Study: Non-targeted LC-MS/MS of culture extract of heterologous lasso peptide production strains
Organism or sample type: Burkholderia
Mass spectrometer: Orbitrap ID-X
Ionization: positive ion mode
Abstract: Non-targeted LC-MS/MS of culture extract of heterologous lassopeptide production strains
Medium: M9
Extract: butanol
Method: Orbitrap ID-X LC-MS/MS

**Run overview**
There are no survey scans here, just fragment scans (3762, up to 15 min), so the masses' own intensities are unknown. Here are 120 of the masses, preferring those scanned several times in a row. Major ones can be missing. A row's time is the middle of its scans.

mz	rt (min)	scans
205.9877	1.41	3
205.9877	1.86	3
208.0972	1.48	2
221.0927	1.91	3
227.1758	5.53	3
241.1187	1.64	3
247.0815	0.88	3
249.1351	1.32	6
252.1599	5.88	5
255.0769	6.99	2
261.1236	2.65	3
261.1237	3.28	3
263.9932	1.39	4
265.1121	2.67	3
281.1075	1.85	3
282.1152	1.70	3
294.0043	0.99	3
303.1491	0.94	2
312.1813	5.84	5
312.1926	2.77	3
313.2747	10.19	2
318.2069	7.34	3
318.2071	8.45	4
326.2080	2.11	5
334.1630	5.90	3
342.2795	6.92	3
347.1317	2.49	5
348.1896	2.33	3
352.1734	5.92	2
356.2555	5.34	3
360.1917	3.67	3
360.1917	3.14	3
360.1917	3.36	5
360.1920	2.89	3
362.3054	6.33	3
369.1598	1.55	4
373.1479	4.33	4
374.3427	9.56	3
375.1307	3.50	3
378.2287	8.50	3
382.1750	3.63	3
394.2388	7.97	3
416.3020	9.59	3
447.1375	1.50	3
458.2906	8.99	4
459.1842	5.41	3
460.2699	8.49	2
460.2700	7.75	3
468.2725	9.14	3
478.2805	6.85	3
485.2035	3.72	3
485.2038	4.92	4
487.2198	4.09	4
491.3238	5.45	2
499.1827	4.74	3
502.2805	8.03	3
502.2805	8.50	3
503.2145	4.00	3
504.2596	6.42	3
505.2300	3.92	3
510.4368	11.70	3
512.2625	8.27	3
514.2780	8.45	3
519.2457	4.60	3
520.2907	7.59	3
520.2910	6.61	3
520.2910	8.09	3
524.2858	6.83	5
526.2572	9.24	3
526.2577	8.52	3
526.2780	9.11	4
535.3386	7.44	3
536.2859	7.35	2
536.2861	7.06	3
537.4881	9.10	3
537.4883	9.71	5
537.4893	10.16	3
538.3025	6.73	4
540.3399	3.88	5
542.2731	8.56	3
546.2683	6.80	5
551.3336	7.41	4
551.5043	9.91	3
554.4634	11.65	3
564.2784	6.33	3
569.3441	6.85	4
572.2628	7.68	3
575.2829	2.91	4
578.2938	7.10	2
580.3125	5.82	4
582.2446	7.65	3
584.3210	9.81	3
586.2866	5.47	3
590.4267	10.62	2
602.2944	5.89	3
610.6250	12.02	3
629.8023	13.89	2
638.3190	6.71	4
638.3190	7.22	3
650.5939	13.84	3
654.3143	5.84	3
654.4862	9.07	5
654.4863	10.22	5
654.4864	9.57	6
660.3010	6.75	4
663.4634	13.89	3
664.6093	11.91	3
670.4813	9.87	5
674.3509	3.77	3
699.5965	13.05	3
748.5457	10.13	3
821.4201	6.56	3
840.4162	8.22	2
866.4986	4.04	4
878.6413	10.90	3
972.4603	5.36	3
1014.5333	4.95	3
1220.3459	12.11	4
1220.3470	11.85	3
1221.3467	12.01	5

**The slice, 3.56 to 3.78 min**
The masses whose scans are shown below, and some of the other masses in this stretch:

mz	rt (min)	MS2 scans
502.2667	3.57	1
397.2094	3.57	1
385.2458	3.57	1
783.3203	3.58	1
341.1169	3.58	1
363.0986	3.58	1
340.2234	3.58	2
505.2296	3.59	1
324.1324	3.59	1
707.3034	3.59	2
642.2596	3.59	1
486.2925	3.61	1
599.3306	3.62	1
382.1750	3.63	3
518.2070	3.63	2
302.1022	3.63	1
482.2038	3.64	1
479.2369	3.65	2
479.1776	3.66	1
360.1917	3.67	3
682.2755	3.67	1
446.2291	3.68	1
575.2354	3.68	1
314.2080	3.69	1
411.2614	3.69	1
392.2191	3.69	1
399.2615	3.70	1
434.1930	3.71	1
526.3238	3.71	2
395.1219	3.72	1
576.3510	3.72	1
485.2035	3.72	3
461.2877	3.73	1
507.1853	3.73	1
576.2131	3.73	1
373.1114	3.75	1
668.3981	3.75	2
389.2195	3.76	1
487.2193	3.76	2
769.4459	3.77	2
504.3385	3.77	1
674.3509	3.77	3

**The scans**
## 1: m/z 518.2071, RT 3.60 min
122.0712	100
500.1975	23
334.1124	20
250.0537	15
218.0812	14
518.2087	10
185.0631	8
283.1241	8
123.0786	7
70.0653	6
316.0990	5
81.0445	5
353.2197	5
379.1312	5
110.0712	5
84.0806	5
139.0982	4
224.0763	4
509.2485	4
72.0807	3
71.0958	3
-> Level 4: C22H25F2N9O4 | [M+H]+.
Peak assignments: m/z 518.2087 C22H26F2N9O4+ (precursor); m/z 500.1975 C22H24F2N9O3+ loss of H2O; m/z 353.2197 C18H25N8+; m/z 250.0537 C10H6F2N5O+; m/z 185.0631 C7H7F2N4+; m/z 122.0712 C6H8N3+; m/z 110.0712 C5H8N3+; m/z 84.0806 C5H10N+; m/z 81.0445 C4H5N2+; m/z 70.0653 C4H8N+

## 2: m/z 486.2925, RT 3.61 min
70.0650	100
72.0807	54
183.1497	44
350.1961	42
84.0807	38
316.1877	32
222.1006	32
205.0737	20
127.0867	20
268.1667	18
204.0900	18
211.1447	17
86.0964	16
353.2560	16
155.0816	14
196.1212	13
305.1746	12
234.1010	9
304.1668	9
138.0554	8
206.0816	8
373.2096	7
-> Likely formula C22H39N5O7 ([M+H]+, ion C22H40N5O7+). Estimated probability 0.98. Class: Polypeptides.
Peak assignments: m/z 350.1961 C19H28NO5+; m/z 305.1746 C18H25O4+; m/z 268.1667 C15H24O4+•; m/z 222.1006 C11H14N2O3+•; m/z 211.1447 C11H19N2O2+; m/z 206.0816 C11H12NO3+; m/z 205.0737 C11H11NO3+•; m/z 204.0900 C11H12N2O2+•; m/z 196.1212 C10H16N2O2+•; m/z 183.1497 C10H19N2O+; m/z 155.0816 C7H11N2O2+; m/z 138.0554 C7H8NO2+; m/z 127.0867 C6H11N2O+; m/z 86.0964 C5H12N+; m/z 84.0807 C5H10N+; m/z 72.0807 C4H10N+; m/z 70.0650 C4H8N+

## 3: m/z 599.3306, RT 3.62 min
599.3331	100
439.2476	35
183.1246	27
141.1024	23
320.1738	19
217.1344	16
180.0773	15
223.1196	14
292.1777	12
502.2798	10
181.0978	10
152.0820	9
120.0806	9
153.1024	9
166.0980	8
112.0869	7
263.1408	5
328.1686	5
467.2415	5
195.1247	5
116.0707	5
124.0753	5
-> Likely formula C29H42N8O6 ([M+H]+, ion C29H43N8O6+). Estimated probability 0.96.
Peak assignments: m/z 599.3331 C29H43N8O6+ (precursor); m/z 292.1777 C14H22N5O2+; m/z 263.1408 C17H17N3+•; m/z 223.1196 C10H15N4O2+; m/z 217.1344 C13H17N2O+; m/z 195.1247 C9H15N4O+; m/z 183.1246 C8H15N4O+; m/z 181.0978 C9H13N2O2+; m/z 180.0773 C8H10N3O2+; m/z 166.0980 C8H12N3O+; m/z 153.1024 C8H13N2O+; m/z 152.0820 C7H10N3O+; m/z 141.1024 C7H13N2O+; m/z 124.0753 C7H10NO+; m/z 120.0806 C8H10N+; m/z 116.0707 C5H10NO2+; m/z 112.0869 C5H10N3+

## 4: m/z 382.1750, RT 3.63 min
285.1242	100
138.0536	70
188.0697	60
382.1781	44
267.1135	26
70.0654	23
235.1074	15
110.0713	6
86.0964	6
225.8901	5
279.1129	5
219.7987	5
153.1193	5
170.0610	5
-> [M+Na]+ of C19H25N3O4; probably Phe-Pro-Pro, NC(Cc1ccccc1)C(=O)N1CCCC1C(=O)N1CCCC1C(=O)O or a near isomer. Estimated probability 0.74.
Peak assignments: m/z 382.1781 C19H25N3NaO4+ (precursor); m/z 285.1242 C16H17N2O3+ loss of C3H8NNaO; m/z 279.1129 C17H15N2O2+; m/z 267.1135 C16H15N2O2+; m/z 235.1074 C12H15N2O3+; m/z 188.0697 C11H10NO2+; m/z 170.0610 C11H8NO+; m/z 110.0713 C5H8N3+; m/z 86.0964 C5H12N+; m/z 70.0654 C4H8N+

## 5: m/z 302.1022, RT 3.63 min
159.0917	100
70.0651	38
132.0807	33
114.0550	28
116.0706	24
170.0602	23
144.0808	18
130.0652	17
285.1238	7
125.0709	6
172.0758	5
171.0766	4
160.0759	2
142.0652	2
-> Formula candidates: C11H17ClN5O3+, score 0.10. Neutral losses: C5H8O4 to 170.0602. By mass alone: 159.0917 C10H11N2+, 144.0808 C10H10N+, 132.0807 C9H10N+, 130.0652 C9H8N+, 125.0709 C6H9N2O+, 116.0706 C5H10NO2+, 114.0550 C5H8NO2+, 70.0651 C4H8N+.

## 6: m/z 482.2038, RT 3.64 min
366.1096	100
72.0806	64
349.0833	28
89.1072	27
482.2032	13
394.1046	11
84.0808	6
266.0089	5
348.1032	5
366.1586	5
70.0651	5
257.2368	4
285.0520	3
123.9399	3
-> Best ion formula, uncertain: C24H28N5O6+. Estimated probability 0.51.
Peak assignments: m/z 482.2032 C24H28N5O6+ (precursor); m/z 394.1046 C20H16N3O6+ loss of C4H12N2; m/z 349.0833 C19H13N2O5+; m/z 89.1072 C4H13N2+; m/z 84.0808 C5H10N+; m/z 72.0806 C4H10N+; m/z 70.0651 C4H8N+

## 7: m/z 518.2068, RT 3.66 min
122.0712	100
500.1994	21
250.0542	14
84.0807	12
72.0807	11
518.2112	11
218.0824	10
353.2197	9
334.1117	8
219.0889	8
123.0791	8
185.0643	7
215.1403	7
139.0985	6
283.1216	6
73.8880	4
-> By mass alone: 122.0712 C6H8N3+, 84.0807 C5H10N+, 72.0807 C4H10N+.

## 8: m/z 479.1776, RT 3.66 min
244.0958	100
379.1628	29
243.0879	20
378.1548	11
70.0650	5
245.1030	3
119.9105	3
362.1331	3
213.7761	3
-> Best ion formula, uncertain: C21H27N4O9+. Estimated probability 0.50.
Peak assignments: m/z 379.1628 C19H25NO7+•; m/z 378.1548 C19H24NO7+; m/z 244.0958 C12H12N4O2+•; m/z 243.0879 C12H11N4O2+; m/z 70.0650 C4H8N+

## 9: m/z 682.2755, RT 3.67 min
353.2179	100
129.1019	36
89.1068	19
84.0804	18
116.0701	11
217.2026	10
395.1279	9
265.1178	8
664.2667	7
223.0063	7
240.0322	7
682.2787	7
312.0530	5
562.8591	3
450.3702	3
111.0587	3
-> Formula candidates: C38H40N3O9+, score 0.09. By mass alone: 129.1019 C6H13N2O+, 116.0701 C5H10NO2+, 89.1068 C4H13N2+, 84.0804 C5H10N+.

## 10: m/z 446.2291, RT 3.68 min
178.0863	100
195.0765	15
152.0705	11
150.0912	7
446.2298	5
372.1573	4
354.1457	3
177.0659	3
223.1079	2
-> Best ion formula, uncertain: C23H32N3O6+. Estimated probability 0.69.
Peak assignments: m/z 446.2298 C23H32N3O6+ (precursor); m/z 195.0765 C9H11N2O3+; m/z 178.0863 C10H12NO2+; m/z 152.0705 C8H10NO2+; m/z 150.0912 C9H12NO+
Ranked candidates for C23H28N2O6 [M+NH4]+: Carapanaubine, COC(=O)C1=COC(C)C2CN3CCC4(C(=O)Nc5cc(OC)c(OC)cc54)C3CC12, p=0.15; none of these, p=0.85

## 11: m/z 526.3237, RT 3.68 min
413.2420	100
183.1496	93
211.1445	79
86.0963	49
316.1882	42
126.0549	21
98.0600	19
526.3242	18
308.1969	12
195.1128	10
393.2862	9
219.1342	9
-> Likely formula C25H43N5O7 ([M+H]+, ion C25H44N5O7+). Estimated probability 0.99. Class: Polypeptides.
Peak assignments: m/z 526.3242 C25H44N5O7+ (precursor); m/z 308.1969 C16H26N3O3+; m/z 219.1342 C9H19N2O4+; m/z 211.1445 C11H19N2O2+; m/z 195.1128 C10H15N2O2+; m/z 183.1496 C10H19N2O+; m/z 126.0549 C6H8NO2+; m/z 98.0600 C5H8NO+; m/z 86.0963 C5H12N+
Ranked candidates for C25H43N5O7 [M+H]+: CC(C)CC(N)C(=O)N1CCCC1C(=O)N1CCCC1C(=O)NC(C(=O)NC(C(=O)O)C(C)C)C(C)O (in silico), p=0.06; CCC(C)C(N)C(=O)N1CCCC1C(=O)N1CCCC1C(=O)NC(C(=O)NC(C(=O)O)C(C)C)C(C)O (in silico), p=0.05; none of these, p=0.89

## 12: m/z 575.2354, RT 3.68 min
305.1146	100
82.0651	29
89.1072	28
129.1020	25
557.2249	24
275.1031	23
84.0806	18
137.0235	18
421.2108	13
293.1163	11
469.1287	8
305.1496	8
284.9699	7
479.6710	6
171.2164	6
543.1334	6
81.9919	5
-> Neutral losses: H2O to 557.2249. By mass alone: 129.1020 C6H13N2O+, 89.1072 C4H13N2+, 84.0806 C5H10N+, 82.0651 C5H8N+.

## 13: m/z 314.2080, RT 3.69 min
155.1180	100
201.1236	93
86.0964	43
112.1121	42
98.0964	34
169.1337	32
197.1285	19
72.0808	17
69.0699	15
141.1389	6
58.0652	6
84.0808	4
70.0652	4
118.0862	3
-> Likely formula C15H27N3O4 ([M+H]+, ion C15H28N3O4+). Estimated probability 0.77. Class: Carboxylic acids and derivatives.
Peak assignments: m/z 201.1236 C9H17N2O3+; m/z 197.1285 C10H17N2O2+; m/z 169.1337 C9H17N2O+; m/z 155.1180 C8H15N2O+; m/z 141.1389 C8H17N2+; m/z 112.1121 C7H14N+; m/z 98.0964 C6H12N+; m/z 86.0964 C5H12N+; m/z 84.0808 C5H10N+; m/z 72.0808 C4H10N+; m/z 70.0652 C4H8N+; m/z 69.0699 C5H9+; m/z 58.0652 C3H8N+

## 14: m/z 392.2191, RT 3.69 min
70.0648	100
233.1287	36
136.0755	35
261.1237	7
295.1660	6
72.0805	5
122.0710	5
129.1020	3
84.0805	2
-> Likely formula C20H29N3O5 ([M+H]+, ion C20H30N3O5+). Estimated probability 1.00.
Peak assignments: m/z 295.1660 C15H23N2O4+ loss of C5H7NO; m/z 261.1237 C14H17N2O3+; m/z 233.1287 C13H17N2O2+; m/z 136.0755 C8H10NO+; m/z 122.0710 C6H8N3+; m/z 72.0805 C4H10N+; m/z 70.0648 C4H8N+
Ranked candidates for C20H29N3O5 [M+H]+: Pro-Tyr-Leu, CC(C)CC(NC(=O)C(Cc1ccc(O)cc1)NC(=O)C1CCCN1)C(=O)O, p=0.22; Pro-Tyr-Ile, CCC(C)C(NC(=O)C(Cc1ccc(O)cc1)NC(=O)C1CCCN1)C(=O)O, p=0.16; none of these, p=0.62

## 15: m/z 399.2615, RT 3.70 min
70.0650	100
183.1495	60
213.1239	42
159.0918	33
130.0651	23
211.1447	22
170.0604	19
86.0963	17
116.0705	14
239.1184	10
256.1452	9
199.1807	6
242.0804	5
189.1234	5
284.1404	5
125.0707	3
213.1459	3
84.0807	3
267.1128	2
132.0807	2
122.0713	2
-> Best ion formula, uncertain: C19H35N4O5+. A better scan would help confirm this. Estimated probability 0.66.
Peak assignments: m/z 213.1239 C10H17N2O3+; m/z 211.1447 C11H19N2O2+; m/z 199.1807 C11H23N2O+; m/z 189.1234 C8H17N2O3+; m/z 183.1495 C10H19N2O+; m/z 170.0604 C11H8NO+; m/z 159.0918 C10H11N2+; m/z 130.0651 C9H8N+; m/z 116.0705 C5H10NO2+; m/z 86.0963 C5H12N+; m/z 70.0650 C4H8N+

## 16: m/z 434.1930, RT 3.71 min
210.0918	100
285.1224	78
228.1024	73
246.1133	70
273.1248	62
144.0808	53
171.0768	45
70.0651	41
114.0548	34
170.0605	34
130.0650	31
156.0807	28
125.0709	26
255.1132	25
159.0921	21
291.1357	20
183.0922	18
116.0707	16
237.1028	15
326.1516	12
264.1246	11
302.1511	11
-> Likely formula C21H27N3O7 ([M+H]+, ion C21H28N3O7+). Estimated probability 0.94.
Peak assignments: m/z 326.1516 C20H22O4+•; m/z 291.1357 C18H17N3O+•; m/z 285.1224 C16H17N2O3+; m/z 255.1132 C15H15N2O2+; m/z 246.1133 C14H16NO3+; m/z 237.1028 C15H13N2O+; m/z 228.1024 C14H14NO2+; m/z 210.0918 C14H12NO+; m/z 183.0922 C12H11N2+; m/z 171.0768 C7H11N2O3+; m/z 170.0605 C11H8NO+; m/z 159.0921 C10H11N2+; m/z 156.0807 C11H10N+; m/z 144.0808 C10H10N+; m/z 130.0650 C9H8N+; m/z 125.0709 C6H9N2O+; m/z 116.0707 C5H10NO2+; m/z 114.0548 C5H8NO2+; m/z 70.0651 C4H8N+

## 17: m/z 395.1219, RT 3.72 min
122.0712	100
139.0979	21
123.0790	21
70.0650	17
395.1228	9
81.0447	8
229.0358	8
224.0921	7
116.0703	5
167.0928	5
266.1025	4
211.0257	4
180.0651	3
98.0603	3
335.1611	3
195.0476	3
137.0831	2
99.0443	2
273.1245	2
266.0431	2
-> By mass alone: 139.0979 C6H11N4+, 122.0712 C6H8N3+, 81.0447 C4H5N2+, 70.0650 C4H8N+.

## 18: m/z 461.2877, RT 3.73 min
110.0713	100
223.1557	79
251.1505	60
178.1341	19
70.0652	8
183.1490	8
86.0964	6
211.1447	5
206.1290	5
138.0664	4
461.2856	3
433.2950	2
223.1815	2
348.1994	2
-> Formula candidates: C23H37N6O4+, score 0.24. By mass alone: 110.0713 C5H8N3+, 86.0964 C5H12N+, 70.0652 C4H8N+.

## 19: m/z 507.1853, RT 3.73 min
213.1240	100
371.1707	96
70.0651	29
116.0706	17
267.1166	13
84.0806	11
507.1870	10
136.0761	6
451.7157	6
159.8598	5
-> By mass alone: 136.0761 C8H10NO+, 116.0706 C5H10NO2+, 84.0806 C5H10N+, 70.0651 C4H8N+.

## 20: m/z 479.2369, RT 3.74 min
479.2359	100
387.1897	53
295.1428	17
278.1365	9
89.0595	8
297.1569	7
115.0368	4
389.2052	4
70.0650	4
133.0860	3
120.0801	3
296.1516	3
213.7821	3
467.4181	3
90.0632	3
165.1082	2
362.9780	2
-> By mass alone: 133.0860 C6H13O3+, 89.0595 C4H9O2+, 70.0650 C4H8N+.

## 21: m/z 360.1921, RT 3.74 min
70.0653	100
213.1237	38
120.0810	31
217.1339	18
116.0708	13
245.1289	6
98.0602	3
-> Elutes with scan 4, and the two masses fit one molecule, C19H25N3O4, as [M+Na]+ there and [M+H]+ here. [M+H]+ of C19H25N3O4; probably Phe-Pro-Pro, NC(Cc1ccccc1)C(=O)N1CCCC1C(=O)N1CCCC1C(=O)O or a near isomer. Estimated probability 0.73. Class: Polypeptides.
Peak assignments: m/z 245.1289 C14H17N2O2+; m/z 217.1339 C13H17N2O+; m/z 213.1237 C10H17N2O3+; m/z 120.0810 C8H10N+; m/z 116.0708 C5H10NO2+; m/z 70.0653 C4H8N+

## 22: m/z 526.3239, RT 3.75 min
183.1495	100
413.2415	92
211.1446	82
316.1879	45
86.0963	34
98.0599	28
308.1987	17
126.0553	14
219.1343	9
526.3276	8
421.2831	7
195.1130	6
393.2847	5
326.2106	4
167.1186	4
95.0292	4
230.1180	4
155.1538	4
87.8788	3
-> Likely formula C25H43N5O7 ([M+H]+, ion C25H44N5O7+). Estimated probability 0.94. Class: Polypeptides.
Peak assignments: m/z 526.3276 C25H44N5O7+ (precursor); m/z 308.1987 C18H28O4+•; m/z 219.1343 C9H19N2O4+; m/z 211.1446 C11H19N2O2+; m/z 195.1130 C10H15N2O2+; m/z 183.1495 C10H19N2O+; m/z 167.1186 C9H15N2O+; m/z 126.0553 C6H8NO2+; m/z 98.0599 C5H8NO+; m/z 86.0963 C5H12N+

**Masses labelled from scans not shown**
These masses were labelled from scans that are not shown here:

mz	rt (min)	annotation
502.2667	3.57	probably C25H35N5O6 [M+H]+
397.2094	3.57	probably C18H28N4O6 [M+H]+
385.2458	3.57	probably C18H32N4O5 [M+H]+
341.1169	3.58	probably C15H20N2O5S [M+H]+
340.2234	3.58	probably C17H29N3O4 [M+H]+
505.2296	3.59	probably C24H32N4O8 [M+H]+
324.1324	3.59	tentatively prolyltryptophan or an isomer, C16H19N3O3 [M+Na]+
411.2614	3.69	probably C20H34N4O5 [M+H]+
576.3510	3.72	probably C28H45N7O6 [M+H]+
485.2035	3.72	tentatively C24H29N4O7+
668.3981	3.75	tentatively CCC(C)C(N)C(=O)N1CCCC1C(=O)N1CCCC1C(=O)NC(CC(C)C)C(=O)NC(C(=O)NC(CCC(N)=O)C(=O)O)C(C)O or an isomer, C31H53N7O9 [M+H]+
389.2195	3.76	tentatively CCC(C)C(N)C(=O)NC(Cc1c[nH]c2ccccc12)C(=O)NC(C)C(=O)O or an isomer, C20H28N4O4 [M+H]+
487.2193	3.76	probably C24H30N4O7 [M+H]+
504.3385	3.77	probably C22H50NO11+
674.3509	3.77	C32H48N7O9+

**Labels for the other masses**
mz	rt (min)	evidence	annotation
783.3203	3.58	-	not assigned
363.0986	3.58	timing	probably [M+Na]+ of the molecule that gives 341.1169 (C15H20N2O5S)
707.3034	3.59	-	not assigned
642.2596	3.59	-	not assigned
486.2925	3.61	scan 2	probably C22H39N5O7 [M+H]+
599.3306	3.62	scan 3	probably C29H42N8O6 [M+H]+
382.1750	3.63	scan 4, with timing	probably [M+Na]+ of the molecule that gives 360.1917 (likely Phe-Pro-Pro or an isomer)
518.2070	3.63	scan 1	probably C22H25F2N9O4 [M+H]+
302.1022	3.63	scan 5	not assigned
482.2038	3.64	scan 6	tentatively C24H28N5O6+
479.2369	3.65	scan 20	not assigned
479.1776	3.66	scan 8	tentatively C21H27N4O9+
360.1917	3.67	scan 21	likely Phe-Pro-Pro or an isomer, C19H25N3O4 [M+H]+
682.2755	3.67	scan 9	not assigned
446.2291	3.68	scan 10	tentatively C23H32N3O6+
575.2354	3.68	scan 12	not assigned
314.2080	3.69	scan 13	probably C15H27N3O4 [M+H]+
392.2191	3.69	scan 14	probably C20H29N3O5 [M+H]+
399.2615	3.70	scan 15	tentatively C19H35N4O5+
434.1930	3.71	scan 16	probably C21H27N3O7 [M+H]+
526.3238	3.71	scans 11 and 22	probably C25H43N5O7 [M+H]+
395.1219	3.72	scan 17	not assigned
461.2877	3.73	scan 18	not assigned
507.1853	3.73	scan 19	not assigned
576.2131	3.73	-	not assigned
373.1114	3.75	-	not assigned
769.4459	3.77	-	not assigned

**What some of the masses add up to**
- At 3.58 min, 2 masses probably come from one molecule, C15H20N2O5S: 341.1169 [M+H]+ and 363.0986 [M+Na]+.
- At 3.67 min, 2 masses probably come from one molecule, likely Phe-Pro-Pro or an isomer (C19H25N3O4): 360.1917 [M+H]+ and 382.1750 [M+Na]+.